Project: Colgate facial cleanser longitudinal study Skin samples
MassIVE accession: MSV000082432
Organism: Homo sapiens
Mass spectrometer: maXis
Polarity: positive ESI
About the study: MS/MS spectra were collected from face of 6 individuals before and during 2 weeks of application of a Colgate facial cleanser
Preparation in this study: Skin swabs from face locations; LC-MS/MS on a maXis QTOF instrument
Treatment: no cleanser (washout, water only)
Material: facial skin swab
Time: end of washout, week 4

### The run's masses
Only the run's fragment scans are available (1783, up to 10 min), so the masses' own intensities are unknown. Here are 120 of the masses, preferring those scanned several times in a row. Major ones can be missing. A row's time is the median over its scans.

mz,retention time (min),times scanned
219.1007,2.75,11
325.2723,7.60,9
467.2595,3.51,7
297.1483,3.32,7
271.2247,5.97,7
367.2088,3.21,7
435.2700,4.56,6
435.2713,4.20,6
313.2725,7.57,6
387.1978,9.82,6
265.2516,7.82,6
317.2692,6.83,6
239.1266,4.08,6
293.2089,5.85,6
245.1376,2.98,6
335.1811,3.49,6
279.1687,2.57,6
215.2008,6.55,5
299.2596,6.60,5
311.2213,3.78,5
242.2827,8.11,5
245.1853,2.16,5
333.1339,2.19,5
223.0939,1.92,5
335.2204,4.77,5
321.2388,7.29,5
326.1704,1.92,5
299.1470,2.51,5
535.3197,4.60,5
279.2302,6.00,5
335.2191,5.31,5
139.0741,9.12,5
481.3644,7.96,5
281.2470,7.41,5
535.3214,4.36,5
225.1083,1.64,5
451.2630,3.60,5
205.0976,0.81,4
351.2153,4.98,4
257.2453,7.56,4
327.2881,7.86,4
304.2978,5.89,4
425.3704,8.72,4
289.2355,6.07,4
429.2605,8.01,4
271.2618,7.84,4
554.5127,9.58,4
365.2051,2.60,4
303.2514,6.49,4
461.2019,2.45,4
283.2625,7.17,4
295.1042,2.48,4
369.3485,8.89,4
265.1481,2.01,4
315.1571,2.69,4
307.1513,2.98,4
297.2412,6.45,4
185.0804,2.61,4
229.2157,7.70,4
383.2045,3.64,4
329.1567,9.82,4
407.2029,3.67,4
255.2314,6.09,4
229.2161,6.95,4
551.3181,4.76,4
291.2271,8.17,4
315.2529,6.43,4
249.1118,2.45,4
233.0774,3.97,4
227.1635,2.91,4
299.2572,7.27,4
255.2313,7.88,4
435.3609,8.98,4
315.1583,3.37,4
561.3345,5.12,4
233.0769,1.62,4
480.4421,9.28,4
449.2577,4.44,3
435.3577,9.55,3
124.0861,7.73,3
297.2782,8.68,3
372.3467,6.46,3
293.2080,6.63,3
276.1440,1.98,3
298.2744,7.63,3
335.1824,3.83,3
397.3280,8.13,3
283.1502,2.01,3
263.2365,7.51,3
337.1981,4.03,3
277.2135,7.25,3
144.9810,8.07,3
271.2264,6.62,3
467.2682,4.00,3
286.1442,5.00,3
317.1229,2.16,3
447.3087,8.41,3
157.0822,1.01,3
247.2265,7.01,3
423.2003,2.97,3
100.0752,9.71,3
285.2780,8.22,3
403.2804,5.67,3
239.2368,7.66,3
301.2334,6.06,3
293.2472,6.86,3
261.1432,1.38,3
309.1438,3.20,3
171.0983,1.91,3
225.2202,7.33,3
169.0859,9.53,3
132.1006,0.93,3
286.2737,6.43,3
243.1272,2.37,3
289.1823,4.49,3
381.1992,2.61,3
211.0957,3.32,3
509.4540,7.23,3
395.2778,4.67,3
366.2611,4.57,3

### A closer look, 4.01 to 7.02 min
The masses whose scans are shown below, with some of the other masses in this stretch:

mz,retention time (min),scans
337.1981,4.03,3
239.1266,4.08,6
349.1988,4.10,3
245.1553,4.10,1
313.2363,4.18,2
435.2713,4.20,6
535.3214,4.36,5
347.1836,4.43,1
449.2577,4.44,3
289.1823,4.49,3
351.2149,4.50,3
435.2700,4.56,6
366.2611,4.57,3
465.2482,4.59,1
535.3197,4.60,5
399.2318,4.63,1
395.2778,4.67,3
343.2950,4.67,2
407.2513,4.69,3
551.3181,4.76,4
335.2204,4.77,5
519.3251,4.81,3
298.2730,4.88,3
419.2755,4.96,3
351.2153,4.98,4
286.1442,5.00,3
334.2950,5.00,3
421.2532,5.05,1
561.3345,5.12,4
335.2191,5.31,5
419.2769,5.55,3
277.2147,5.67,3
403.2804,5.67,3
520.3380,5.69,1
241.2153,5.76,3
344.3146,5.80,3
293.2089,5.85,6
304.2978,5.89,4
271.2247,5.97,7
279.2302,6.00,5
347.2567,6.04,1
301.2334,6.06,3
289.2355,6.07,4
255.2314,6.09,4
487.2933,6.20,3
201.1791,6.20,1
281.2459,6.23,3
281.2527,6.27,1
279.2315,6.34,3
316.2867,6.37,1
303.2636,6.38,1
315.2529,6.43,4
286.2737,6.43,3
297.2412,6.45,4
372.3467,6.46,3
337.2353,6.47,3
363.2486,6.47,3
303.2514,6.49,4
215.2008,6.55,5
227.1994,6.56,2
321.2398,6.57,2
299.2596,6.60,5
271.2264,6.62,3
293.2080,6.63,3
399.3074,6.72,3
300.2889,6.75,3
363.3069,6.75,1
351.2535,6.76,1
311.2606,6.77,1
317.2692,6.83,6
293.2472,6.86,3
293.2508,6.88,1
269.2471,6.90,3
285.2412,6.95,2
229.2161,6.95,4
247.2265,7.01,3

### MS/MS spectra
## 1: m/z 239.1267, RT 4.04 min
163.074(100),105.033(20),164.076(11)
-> Likely formula C13H18O4 ([M+H]+, ion C13H19O4+). Estimated probability 1.00. Class: Benzene and substituted derivatives.
Peaks:
- 105.033 C7H5O+
- 163.074 C10H11O2+ (loss of C3H8O2)

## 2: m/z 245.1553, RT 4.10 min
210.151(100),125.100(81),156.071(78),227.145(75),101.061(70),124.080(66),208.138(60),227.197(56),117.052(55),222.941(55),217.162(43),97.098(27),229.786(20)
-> Precursor loses H2O to 227.145, CO to 217.162.

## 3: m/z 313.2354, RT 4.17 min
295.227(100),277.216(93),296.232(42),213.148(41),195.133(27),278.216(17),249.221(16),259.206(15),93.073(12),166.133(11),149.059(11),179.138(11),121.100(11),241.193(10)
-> Composition C18H33O4+; not identified further. Estimated probability 1.00.
Peaks:
- 121.100 C9H13+
- 149.059 C9H9O2+
- 213.148 C12H21O3+
- 241.193 C18H25+
- 249.221 C17H29O+ (loss of CH2O2 + H2O)
- 259.206 C18H27O+ (loss of 3 H2O)
- 277.216 C18H29O2+ (loss of 2 H2O)
- 295.227 C18H31O3+ (loss of H2O)

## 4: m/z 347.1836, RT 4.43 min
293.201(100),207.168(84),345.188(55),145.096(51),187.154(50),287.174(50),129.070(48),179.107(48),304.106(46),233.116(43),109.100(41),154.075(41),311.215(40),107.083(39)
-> Fragments with one fitting formula: 145.096 C6H13N2O2+, 129.070 C10H9+.

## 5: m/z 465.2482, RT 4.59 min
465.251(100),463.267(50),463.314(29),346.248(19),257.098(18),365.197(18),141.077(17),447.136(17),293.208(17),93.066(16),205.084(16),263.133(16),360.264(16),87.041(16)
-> No confident match or formula.

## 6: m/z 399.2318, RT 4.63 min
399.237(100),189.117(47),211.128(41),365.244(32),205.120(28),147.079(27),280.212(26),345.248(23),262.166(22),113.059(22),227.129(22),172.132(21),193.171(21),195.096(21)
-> Precursor loses H2S to 365.244.

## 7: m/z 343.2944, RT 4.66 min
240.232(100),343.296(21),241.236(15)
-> Composition C19H39N2O3+; not identified further. Estimated probability 1.00.
Peaks:
- 240.232 C15H30NO+
- 343.296 precursor

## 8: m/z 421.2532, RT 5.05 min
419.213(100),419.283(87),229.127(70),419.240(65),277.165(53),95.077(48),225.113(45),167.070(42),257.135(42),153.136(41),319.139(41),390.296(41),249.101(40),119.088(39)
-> No annotation.

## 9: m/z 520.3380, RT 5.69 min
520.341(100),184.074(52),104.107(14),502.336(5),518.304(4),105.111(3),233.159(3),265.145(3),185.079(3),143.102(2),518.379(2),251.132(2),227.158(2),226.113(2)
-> [M+H]+ of LPC 18:2, C26H50NO7P (rule-based lipid annotation).
Peaks:
- 104.107 C5H14NO+
- 184.074 C5H15NO4P+
- 520.341 precursor

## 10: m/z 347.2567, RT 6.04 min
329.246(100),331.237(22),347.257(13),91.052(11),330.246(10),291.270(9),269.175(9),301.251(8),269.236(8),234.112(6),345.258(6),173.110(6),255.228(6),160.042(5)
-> Likely formula C22H34O3 ([M+H]+, ion C22H35O3+). Estimated probability 0.77.
Peaks:
- 291.270 C20H35O+ (loss of C2O2)
- 301.251 C21H33O+ (loss of CH2O2)
- 329.246 C22H33O2+ (loss of H2O)
- 347.257 precursor

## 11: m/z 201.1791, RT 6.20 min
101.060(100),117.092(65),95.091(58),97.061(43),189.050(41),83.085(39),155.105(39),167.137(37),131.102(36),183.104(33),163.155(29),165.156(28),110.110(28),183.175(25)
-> Not annotated.

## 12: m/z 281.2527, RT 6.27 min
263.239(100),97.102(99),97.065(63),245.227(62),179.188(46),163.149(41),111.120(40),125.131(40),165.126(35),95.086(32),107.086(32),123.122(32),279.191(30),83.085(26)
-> No annotation.

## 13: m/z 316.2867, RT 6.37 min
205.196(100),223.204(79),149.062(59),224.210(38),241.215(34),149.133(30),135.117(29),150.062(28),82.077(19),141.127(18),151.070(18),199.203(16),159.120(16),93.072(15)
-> No confident match or formula.

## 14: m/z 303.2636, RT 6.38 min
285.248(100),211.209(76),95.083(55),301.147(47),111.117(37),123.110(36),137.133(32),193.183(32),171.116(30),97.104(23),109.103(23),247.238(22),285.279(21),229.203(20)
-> Best ion formula, uncertain: C16H35N2O3+. Some main peaks are unassigned, so the spectrum may be mixed.

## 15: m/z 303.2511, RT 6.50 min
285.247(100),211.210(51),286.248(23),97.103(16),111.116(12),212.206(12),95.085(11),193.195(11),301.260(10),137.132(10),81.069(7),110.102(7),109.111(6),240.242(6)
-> Composition C17H35O4+; not identified further. This scan alone may not settle the call. Some main peaks are unassigned, so the spectrum may be mixed.

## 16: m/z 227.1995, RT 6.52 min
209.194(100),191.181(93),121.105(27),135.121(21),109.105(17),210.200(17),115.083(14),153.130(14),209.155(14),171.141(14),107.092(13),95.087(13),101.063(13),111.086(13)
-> Likely formula C14H26O2 ([M+H]+, ion C14H27O2+). Some main peaks are unassigned, so the spectrum may be mixed.

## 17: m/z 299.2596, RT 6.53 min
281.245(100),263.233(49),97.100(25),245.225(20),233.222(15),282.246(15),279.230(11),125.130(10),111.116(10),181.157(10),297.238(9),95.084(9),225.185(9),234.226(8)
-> Composition C18H35O3+; not identified further. Estimated probability 1.00.
Peaks:
- 95.084 C7H11+
- 97.100 C7H13+
- 111.116 C8H15+
- 181.157 C12H21O+
- 225.185 C14H25O2+ (loss of C4H10O)
- 245.225 C18H29+ (loss of 3 H2O)
- 281.245 C18H33O2+ (loss of H2O)

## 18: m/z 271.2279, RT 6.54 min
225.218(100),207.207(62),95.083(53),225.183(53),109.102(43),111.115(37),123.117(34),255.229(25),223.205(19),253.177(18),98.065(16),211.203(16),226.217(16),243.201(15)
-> Composition C16H31O3+; not identified further. This scan alone may not settle the call. Some main peaks are unassigned, so the spectrum may be mixed.

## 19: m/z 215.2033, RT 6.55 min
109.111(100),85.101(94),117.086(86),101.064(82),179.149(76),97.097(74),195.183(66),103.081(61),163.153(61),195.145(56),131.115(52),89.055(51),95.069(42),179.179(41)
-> Unknown.

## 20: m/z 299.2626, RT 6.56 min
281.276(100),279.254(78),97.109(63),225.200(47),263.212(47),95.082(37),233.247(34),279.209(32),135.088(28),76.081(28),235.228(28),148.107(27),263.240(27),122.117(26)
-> Precursor loses 2 H2O to 263.240.

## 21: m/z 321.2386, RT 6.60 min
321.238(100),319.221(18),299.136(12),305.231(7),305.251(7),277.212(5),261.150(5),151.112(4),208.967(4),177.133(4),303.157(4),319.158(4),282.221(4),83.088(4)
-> Best ion formula, uncertain: C18H34NaO3+. This scan alone may not settle the call.

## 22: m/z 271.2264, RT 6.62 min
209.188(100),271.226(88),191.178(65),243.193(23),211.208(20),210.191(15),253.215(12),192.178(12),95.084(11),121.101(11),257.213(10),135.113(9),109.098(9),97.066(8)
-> Best ion formula, uncertain: C16H31O3+. Estimated probability 0.80.
Peaks:
- 95.084 C7H11+
- 97.066 C6H9O+
- 121.101 C9H13+
- 191.178 C14H23+
- 209.188 C14H25O+ (loss of C2H6O2)
- 243.193 C14H27O3+ (loss of C2H4)
- 253.215 C16H29O2+ (loss of H2O)
- 271.226 precursor

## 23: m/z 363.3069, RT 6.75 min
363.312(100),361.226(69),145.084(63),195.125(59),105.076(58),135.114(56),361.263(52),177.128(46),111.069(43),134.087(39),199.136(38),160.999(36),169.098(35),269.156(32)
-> Composition C20H43O5+; not identified further. This scan alone may not settle the call. Some main peaks are unassigned, so the spectrum may be mixed.

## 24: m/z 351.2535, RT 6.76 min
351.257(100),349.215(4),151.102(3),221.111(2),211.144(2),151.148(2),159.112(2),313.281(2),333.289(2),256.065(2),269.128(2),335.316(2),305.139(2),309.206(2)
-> Precursor loses C3H6 to 309.206. Fragments with one fitting formula: 151.148 C11H19+.

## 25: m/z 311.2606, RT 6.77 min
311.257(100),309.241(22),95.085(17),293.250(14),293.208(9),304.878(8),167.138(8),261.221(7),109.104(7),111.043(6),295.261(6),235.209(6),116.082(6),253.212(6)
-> Precursor loses H2O to 293.250. Fragments with one fitting formula: 95.085 C7H11+.

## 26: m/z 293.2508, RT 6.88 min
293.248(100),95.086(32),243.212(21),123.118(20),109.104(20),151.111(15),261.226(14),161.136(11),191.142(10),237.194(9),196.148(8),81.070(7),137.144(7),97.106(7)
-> Precursor loses CH4O to 261.226. Fragments with one fitting formula: 123.118 C9H15+, 81.070 C6H9+.

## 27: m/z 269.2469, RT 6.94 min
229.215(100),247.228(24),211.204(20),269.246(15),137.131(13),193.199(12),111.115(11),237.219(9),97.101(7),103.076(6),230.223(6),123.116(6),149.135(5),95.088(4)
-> Composition C17H33O2+; not identified further. Estimated probability 0.99. Class: Fatty Acyls.
Peaks:
- 97.101 C7H13+
- 103.076 C5H11O2+
- 111.115 C8H15+
- 123.116 C9H15+
- 137.131 C10H17+
- 211.204 C14H27O+ (loss of C3H6O)
- 229.215 C14H29O2+ (loss of C3H4)
- 237.219 C16H29O+ (loss of CH4O)
- 269.246 precursor

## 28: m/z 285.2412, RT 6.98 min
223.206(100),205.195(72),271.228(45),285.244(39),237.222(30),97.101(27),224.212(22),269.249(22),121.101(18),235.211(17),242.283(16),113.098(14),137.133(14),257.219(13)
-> Composition C17H33O3+; not identified further. Estimated probability 0.99.
Peaks:
- 97.101 C7H13+
- 121.101 C9H13+
- 137.133 C10H17+
- 205.195 C15H25+
- 223.206 C15H27O+ (loss of C2H6O2)
- 237.222 C16H29O+ (loss of CH4O2)
- 271.228 C16H31O3+ (loss of CH2)
- 285.244 precursor

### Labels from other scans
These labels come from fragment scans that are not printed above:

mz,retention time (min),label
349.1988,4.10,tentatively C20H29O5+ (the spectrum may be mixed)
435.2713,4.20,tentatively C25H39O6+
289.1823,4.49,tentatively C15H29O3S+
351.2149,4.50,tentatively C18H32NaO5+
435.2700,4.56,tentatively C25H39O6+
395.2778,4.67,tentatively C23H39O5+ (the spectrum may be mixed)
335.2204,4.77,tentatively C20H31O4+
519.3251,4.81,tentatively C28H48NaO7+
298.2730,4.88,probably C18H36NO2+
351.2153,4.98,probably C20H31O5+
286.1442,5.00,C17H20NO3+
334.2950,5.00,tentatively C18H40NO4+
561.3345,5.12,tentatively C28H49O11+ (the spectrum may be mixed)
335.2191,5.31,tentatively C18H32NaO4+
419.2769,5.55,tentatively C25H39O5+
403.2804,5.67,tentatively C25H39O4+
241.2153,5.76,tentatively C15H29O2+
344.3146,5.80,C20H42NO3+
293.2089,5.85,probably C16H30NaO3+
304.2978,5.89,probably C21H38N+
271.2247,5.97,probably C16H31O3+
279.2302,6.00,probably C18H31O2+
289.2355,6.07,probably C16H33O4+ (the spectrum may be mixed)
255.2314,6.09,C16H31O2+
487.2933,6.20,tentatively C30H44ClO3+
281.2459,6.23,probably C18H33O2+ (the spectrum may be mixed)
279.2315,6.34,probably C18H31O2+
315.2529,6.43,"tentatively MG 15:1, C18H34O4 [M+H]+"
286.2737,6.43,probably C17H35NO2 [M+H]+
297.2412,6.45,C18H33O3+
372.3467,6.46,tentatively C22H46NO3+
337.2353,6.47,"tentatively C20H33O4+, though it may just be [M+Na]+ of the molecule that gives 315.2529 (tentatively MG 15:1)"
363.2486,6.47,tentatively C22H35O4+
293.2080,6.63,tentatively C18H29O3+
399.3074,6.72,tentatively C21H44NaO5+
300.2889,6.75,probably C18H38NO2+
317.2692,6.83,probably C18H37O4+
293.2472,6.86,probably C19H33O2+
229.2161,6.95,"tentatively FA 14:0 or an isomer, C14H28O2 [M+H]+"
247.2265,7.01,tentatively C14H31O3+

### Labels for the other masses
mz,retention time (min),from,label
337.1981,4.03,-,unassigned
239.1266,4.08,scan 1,probably C13H18O4 [M+H]+
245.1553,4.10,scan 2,unassigned
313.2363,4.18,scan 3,C18H33O4+
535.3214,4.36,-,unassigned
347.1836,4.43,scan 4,unassigned
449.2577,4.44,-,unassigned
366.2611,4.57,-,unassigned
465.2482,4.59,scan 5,unassigned
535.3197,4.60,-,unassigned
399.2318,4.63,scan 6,unassigned
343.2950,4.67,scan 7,C19H39N2O3+
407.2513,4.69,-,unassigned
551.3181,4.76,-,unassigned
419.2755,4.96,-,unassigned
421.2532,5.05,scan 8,unassigned
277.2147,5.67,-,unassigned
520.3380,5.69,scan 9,"LPC 18:2, C26H50NO7P [M+H]+"
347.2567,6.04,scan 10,probably C22H34O3 [M+H]+
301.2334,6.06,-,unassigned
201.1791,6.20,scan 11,unassigned
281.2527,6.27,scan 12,unassigned
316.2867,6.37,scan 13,unassigned
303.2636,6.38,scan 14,tentatively C16H35N2O3+ (the spectrum may be mixed)
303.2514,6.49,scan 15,probably C17H35O4+ (the spectrum may be mixed)
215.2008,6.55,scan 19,unassigned
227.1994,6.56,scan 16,probably C14H26O2 [M+H]+ (the spectrum may be mixed)
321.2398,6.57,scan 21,tentatively C18H34NaO3+
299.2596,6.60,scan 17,C18H35O3+
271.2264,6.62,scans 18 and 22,probably C16H31O3+ (the spectrum may be mixed)
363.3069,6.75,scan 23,probably C20H43O5+ (the spectrum may be mixed)
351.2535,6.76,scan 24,unassigned
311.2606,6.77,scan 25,unassigned
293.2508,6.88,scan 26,unassigned
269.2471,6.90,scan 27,C17H33O2+
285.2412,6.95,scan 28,C17H33O3+